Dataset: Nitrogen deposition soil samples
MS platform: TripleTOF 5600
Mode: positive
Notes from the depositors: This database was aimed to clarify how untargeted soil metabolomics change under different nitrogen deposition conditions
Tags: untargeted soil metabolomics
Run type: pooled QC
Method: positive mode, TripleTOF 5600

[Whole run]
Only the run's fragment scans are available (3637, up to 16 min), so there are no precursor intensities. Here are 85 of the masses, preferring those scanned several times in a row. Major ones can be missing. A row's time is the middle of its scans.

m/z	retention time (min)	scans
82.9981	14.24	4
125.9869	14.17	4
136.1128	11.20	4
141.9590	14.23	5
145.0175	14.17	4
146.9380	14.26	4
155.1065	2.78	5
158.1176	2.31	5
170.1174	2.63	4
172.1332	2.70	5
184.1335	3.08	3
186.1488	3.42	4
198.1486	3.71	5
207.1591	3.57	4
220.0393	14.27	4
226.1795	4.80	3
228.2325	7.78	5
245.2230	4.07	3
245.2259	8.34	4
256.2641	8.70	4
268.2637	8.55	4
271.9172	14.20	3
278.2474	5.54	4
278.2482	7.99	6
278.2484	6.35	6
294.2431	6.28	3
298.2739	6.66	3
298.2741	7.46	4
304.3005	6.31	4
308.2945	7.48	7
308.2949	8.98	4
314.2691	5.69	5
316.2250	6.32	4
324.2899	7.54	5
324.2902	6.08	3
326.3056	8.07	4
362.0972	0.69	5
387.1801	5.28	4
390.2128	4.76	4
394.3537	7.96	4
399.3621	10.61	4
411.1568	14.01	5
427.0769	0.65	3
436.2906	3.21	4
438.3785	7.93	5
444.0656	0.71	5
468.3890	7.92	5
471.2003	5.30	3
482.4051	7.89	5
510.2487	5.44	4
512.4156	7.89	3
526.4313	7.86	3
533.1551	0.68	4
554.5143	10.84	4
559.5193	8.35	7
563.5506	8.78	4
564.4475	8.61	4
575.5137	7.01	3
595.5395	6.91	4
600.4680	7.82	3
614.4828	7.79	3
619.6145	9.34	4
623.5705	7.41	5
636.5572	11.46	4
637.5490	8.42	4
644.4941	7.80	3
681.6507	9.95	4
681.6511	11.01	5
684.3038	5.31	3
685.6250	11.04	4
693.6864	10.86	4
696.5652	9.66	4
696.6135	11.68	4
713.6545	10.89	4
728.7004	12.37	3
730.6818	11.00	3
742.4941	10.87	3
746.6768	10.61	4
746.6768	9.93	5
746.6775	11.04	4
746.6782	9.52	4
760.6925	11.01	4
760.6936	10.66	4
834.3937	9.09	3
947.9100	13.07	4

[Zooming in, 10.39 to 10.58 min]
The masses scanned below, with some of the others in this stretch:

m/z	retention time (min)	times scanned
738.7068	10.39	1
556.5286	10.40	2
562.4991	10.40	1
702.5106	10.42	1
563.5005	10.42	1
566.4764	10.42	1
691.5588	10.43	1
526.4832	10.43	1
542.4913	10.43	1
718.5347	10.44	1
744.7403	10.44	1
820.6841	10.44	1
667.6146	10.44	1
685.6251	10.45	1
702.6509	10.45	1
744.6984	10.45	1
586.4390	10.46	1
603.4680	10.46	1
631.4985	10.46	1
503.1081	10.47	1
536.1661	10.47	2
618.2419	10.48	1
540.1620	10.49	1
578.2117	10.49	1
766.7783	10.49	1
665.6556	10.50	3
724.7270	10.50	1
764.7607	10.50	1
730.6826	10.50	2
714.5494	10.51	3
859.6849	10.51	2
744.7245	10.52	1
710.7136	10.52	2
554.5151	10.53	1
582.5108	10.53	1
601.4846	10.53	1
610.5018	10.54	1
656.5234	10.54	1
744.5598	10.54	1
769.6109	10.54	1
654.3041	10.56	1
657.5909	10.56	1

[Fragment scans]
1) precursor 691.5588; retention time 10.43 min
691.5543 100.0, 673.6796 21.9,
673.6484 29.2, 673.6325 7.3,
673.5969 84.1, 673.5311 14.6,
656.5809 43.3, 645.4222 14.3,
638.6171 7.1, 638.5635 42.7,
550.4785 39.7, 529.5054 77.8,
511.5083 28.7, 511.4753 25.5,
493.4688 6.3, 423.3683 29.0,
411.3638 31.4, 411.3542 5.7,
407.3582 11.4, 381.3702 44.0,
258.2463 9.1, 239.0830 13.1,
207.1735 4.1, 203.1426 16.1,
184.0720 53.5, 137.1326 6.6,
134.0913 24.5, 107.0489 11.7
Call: Mass differences fit C6H10O5 to 529.5054. Small ions: 137.1326 C10H17+.

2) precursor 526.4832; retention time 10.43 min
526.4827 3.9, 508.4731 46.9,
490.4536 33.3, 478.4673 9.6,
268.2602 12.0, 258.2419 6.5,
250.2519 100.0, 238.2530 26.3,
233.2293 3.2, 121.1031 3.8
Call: Ion formula C32H64NO4+; adduct and structure open. (p = 1.00).
Peak formulas, by exact mass: 238.2530: C16H32N+ | 250.2519: C17H32N+ | 258.2419: C15H32NO2+ | 508.4731: C32H62NO3+ (loss of H2O) | 526.4827: C32H64NO4+ (precursor)

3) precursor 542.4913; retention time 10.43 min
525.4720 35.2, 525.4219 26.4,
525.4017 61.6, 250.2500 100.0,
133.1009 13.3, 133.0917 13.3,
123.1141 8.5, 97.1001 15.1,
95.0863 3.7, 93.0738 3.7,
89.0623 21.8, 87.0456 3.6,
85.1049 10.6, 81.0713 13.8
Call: Ion formula probably C36H64NO2+.

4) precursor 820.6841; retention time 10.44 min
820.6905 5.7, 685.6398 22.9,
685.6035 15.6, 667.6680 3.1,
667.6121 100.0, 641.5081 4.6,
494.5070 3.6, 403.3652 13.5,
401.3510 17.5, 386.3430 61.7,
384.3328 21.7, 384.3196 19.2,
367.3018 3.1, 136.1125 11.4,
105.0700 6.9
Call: Small ions: 136.1125 C9H14N+, 105.0700 C8H9+.

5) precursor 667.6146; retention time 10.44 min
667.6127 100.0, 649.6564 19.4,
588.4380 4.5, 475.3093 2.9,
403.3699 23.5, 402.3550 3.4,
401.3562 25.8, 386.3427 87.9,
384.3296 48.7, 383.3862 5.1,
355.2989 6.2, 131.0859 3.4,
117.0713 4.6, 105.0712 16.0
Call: Ion C44H79N2O2+, likely [M+H]+ of C44H78N2O2; structure open. (p = 0.72).
Ranked candidates for C44H78N2O2 [M+H]+: CCCCCCCCC=CCCCCCCCC(=O)NCc1cccc(CNC(=O)CCCCCCCCCCCCCCCCC)c1 (in silico), p=11% | CCCCCCCCC=CCCCCCCCC(=O)NCc1ccc(CNC(=O)CCCCCCCCCCCCCCCCC)cc1 (in silico), p=6% | none of these, p=83%
Peak formulas, by exact mass: 105.0712: C8H9+ | 355.2989: C25H39O+ | 383.3862: C25H51O2+ | 384.3296: C26H42NO+ | 386.3427: C26H44NO+ | 401.3562: C26H45N2O+ | 403.3699: C26H47N2O+ | 667.6127: C44H79N2O2+ (precursor)

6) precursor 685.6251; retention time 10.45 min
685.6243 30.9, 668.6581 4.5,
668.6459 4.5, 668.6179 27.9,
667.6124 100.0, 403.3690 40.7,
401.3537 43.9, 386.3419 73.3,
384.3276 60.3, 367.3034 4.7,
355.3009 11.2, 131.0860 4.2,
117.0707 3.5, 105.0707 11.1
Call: Ion C44H81N2O3+, likely [M+H]+ of C44H80N2O3; structure open. (p = 0.88). Likely class: Fatty Acyls.
Ranked candidates for C44H80N2O3 [M+H]+: CCCCCCCCCCCCCCCCCC(=O)NCc1cccc(CNC(=O)CCCCCCCCCCC(O)CCCCCC)c1, p=16% | CCCCCCCCCCCCCCCCCC(=O)NCc1cccc(CNC(=O)CCCCCCCCCCCCCCCCCO)c1 (in silico), p=3% | none of these, p=81%
Peak formulas, by exact mass: 105.0707: C8H9+ | 131.0860: C10H11+ | 355.3009: C25H39O+ | 384.3276: C26H42NO+ | 386.3419: C26H44NO+ | 401.3537: C26H45N2O+ | 403.3690: C26H47N2O+ | 667.6124: C44H79N2O2+ (loss of H2O) | 685.6243: C44H81N2O3+ (precursor)

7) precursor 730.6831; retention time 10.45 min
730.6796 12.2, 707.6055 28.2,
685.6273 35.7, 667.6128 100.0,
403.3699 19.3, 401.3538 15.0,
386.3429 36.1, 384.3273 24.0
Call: Mass differences fit C2H7N to 685.6273. Ranked ion formulas (unconfirmed): C46H88N3O3+ 0.22.

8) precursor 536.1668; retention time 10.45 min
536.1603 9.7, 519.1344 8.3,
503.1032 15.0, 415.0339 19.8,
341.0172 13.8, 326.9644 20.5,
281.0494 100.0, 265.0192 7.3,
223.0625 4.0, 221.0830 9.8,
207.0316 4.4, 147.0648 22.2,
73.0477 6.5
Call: Reads as siloxane background ion. (p = 0.95)

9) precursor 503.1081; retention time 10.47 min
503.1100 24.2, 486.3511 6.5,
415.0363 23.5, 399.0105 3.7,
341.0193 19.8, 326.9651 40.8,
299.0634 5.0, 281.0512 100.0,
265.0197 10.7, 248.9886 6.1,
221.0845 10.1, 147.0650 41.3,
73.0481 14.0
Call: Reads as siloxane background ion. (p = 0.95)

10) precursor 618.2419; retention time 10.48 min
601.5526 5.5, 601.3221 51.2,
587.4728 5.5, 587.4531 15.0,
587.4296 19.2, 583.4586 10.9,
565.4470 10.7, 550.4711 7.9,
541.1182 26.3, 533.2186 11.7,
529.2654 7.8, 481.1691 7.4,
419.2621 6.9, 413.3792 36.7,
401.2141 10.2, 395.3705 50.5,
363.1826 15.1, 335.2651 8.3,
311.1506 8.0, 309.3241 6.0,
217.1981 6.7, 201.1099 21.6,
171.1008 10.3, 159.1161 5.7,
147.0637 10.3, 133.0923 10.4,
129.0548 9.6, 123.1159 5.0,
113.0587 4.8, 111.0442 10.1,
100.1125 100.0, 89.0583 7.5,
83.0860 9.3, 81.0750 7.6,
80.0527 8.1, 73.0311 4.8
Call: Small ions: 100.1125 C6H14N+, 83.0860 C6H11+.

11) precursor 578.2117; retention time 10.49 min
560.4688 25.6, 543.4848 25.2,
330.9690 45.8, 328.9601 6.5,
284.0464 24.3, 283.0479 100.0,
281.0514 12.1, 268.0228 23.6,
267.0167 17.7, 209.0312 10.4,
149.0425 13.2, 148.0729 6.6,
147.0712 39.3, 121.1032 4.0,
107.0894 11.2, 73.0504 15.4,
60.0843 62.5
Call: Reads as siloxane background ion. This scan alone may not settle the call. (p = 0.93)

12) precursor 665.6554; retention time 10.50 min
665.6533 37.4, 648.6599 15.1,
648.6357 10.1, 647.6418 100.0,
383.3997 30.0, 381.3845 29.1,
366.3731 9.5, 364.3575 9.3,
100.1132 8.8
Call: Ion formula C42H85N2O3+; adduct and structure open. (p = 1.00). Likely class: Fatty Acyls.
Peak formulas, by exact mass: 100.1132: C6H14N+ | 364.3575: C24H46NO+ | 366.3731: C24H48NO+ | 381.3845: C24H49N2O+ | 383.3997: C24H51N2O+ | 647.6418: C42H83N2O2+ (loss of H2O) | 665.6533: C42H85N2O3+ (precursor)

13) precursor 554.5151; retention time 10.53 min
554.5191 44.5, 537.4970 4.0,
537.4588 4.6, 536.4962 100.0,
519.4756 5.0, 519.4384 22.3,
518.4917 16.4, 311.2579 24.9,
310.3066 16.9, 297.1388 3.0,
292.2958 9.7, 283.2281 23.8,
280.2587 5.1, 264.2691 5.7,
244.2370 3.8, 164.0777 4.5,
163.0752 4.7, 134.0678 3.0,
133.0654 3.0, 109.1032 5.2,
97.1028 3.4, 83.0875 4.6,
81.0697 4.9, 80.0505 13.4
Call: Ion C34H68NO4+, likely [M+H]+ of C34H67NO4; structure open.

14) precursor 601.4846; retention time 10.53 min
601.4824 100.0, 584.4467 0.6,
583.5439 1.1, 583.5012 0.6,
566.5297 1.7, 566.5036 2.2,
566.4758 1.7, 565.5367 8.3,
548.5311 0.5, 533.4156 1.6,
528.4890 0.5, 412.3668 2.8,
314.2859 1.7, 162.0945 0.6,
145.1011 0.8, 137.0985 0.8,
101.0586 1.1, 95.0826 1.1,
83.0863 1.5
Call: Ion formula probably C36H66NaO5+. Another ion of the same compound would help confirm this.

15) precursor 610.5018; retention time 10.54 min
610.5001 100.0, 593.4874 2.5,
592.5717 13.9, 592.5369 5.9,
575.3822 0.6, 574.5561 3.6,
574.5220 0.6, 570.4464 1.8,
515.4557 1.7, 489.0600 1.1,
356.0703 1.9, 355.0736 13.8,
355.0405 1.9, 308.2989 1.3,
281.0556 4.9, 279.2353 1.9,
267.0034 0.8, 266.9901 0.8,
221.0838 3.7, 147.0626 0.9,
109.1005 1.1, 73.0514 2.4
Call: Ion formula probably C34H69NNaO6+. Another ion of the same compound would help confirm this.

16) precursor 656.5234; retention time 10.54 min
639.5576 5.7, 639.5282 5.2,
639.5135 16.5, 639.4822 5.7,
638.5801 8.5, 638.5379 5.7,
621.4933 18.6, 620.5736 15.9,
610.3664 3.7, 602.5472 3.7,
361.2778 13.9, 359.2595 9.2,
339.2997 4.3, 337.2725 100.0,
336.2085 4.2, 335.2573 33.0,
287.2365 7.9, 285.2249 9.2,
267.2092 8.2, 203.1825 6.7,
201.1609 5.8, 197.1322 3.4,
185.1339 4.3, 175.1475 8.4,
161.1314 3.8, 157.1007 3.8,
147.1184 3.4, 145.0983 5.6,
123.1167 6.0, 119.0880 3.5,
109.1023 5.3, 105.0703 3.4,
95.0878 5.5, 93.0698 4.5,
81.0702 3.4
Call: Level 3: DG 38:7 | C41H66O5 | [M+NH4]+.
Peak formulas, by exact mass: 93.0698: C7H9+ | 109.1023: C8H13+ | 123.1167: C9H15+ | 175.1475: C13H19+ | 185.1339: C14H17+ | 267.2092: C20H27+ | 287.2365: C20H31O+ | 335.2573: C21H35O3+ | 337.2725: C21H37O3+ | 359.2595: C23H35O3+ | 621.4933: C41H65O4+ (loss of H2O + NH3)

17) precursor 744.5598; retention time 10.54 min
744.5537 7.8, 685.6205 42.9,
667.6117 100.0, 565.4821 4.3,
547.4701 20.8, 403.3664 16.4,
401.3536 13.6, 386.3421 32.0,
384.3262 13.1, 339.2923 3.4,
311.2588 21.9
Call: The ion is best explained as C41H78NO10+.
Peak formulas, by exact mass: 311.2588: C19H35O3+ | 384.3262: C26H42NO+ | 386.3421: C26H44NO+ | 547.4701: C35H63O4+ | 565.4821: C35H65O5+

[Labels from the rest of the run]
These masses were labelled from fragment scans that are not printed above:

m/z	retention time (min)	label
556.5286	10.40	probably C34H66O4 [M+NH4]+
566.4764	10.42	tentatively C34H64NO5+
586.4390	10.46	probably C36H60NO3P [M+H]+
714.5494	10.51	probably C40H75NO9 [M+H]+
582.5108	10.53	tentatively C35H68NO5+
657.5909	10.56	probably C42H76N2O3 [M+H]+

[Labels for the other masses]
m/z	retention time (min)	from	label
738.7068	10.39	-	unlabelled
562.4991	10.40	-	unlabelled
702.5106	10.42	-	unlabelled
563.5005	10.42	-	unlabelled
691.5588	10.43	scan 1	unlabelled
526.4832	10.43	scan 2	C32H64NO4+
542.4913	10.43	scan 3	tentatively C36H64NO2+
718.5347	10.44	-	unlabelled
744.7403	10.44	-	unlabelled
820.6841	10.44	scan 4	unlabelled
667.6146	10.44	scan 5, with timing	probably [M+H-H2O]+ of the molecule that gives 685.6251 (C44H80N2O3)
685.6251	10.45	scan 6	probably C44H80N2O3 [M+H]+
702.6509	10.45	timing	probably [M+NH4]+ of the molecule that gives 685.6251 (C44H80N2O3)
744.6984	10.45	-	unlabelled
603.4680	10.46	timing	probably [M+NH4]+ of the molecule that gives 586.4390 (C36H60NO3P)
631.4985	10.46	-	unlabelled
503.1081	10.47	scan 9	probably a siloxane background ion
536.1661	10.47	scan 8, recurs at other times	probably a siloxane background ion (perhaps background, or a peak's tail)
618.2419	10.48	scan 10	unlabelled
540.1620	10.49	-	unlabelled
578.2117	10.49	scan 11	probably a siloxane background ion
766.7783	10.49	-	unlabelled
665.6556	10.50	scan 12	C42H85N2O3+
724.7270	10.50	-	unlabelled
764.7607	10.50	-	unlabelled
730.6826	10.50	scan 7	unlabelled
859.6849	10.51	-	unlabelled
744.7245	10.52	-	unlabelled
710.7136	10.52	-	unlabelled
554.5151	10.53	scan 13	probably C34H67NO4 [M+H]+
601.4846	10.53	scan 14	tentatively C36H66NaO5+
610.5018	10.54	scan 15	tentatively C34H69NNaO6+
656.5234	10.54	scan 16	DG 38:7, C41H66O5 [M+NH4]+
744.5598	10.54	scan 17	C41H78NO10+
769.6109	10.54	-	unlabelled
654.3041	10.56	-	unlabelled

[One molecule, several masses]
- At 10.45 min, 3 masses probably come from one molecule, C44H80N2O3: 685.6251 [M+H]+, 702.6509 [M+NH4]+ and 667.6146 [M+H-H2O]+.
- At 10.46 min, 2 masses probably come from one molecule, C36H60NO3P: 586.4390 [M+H]+ and 603.4680 [M+NH4]+.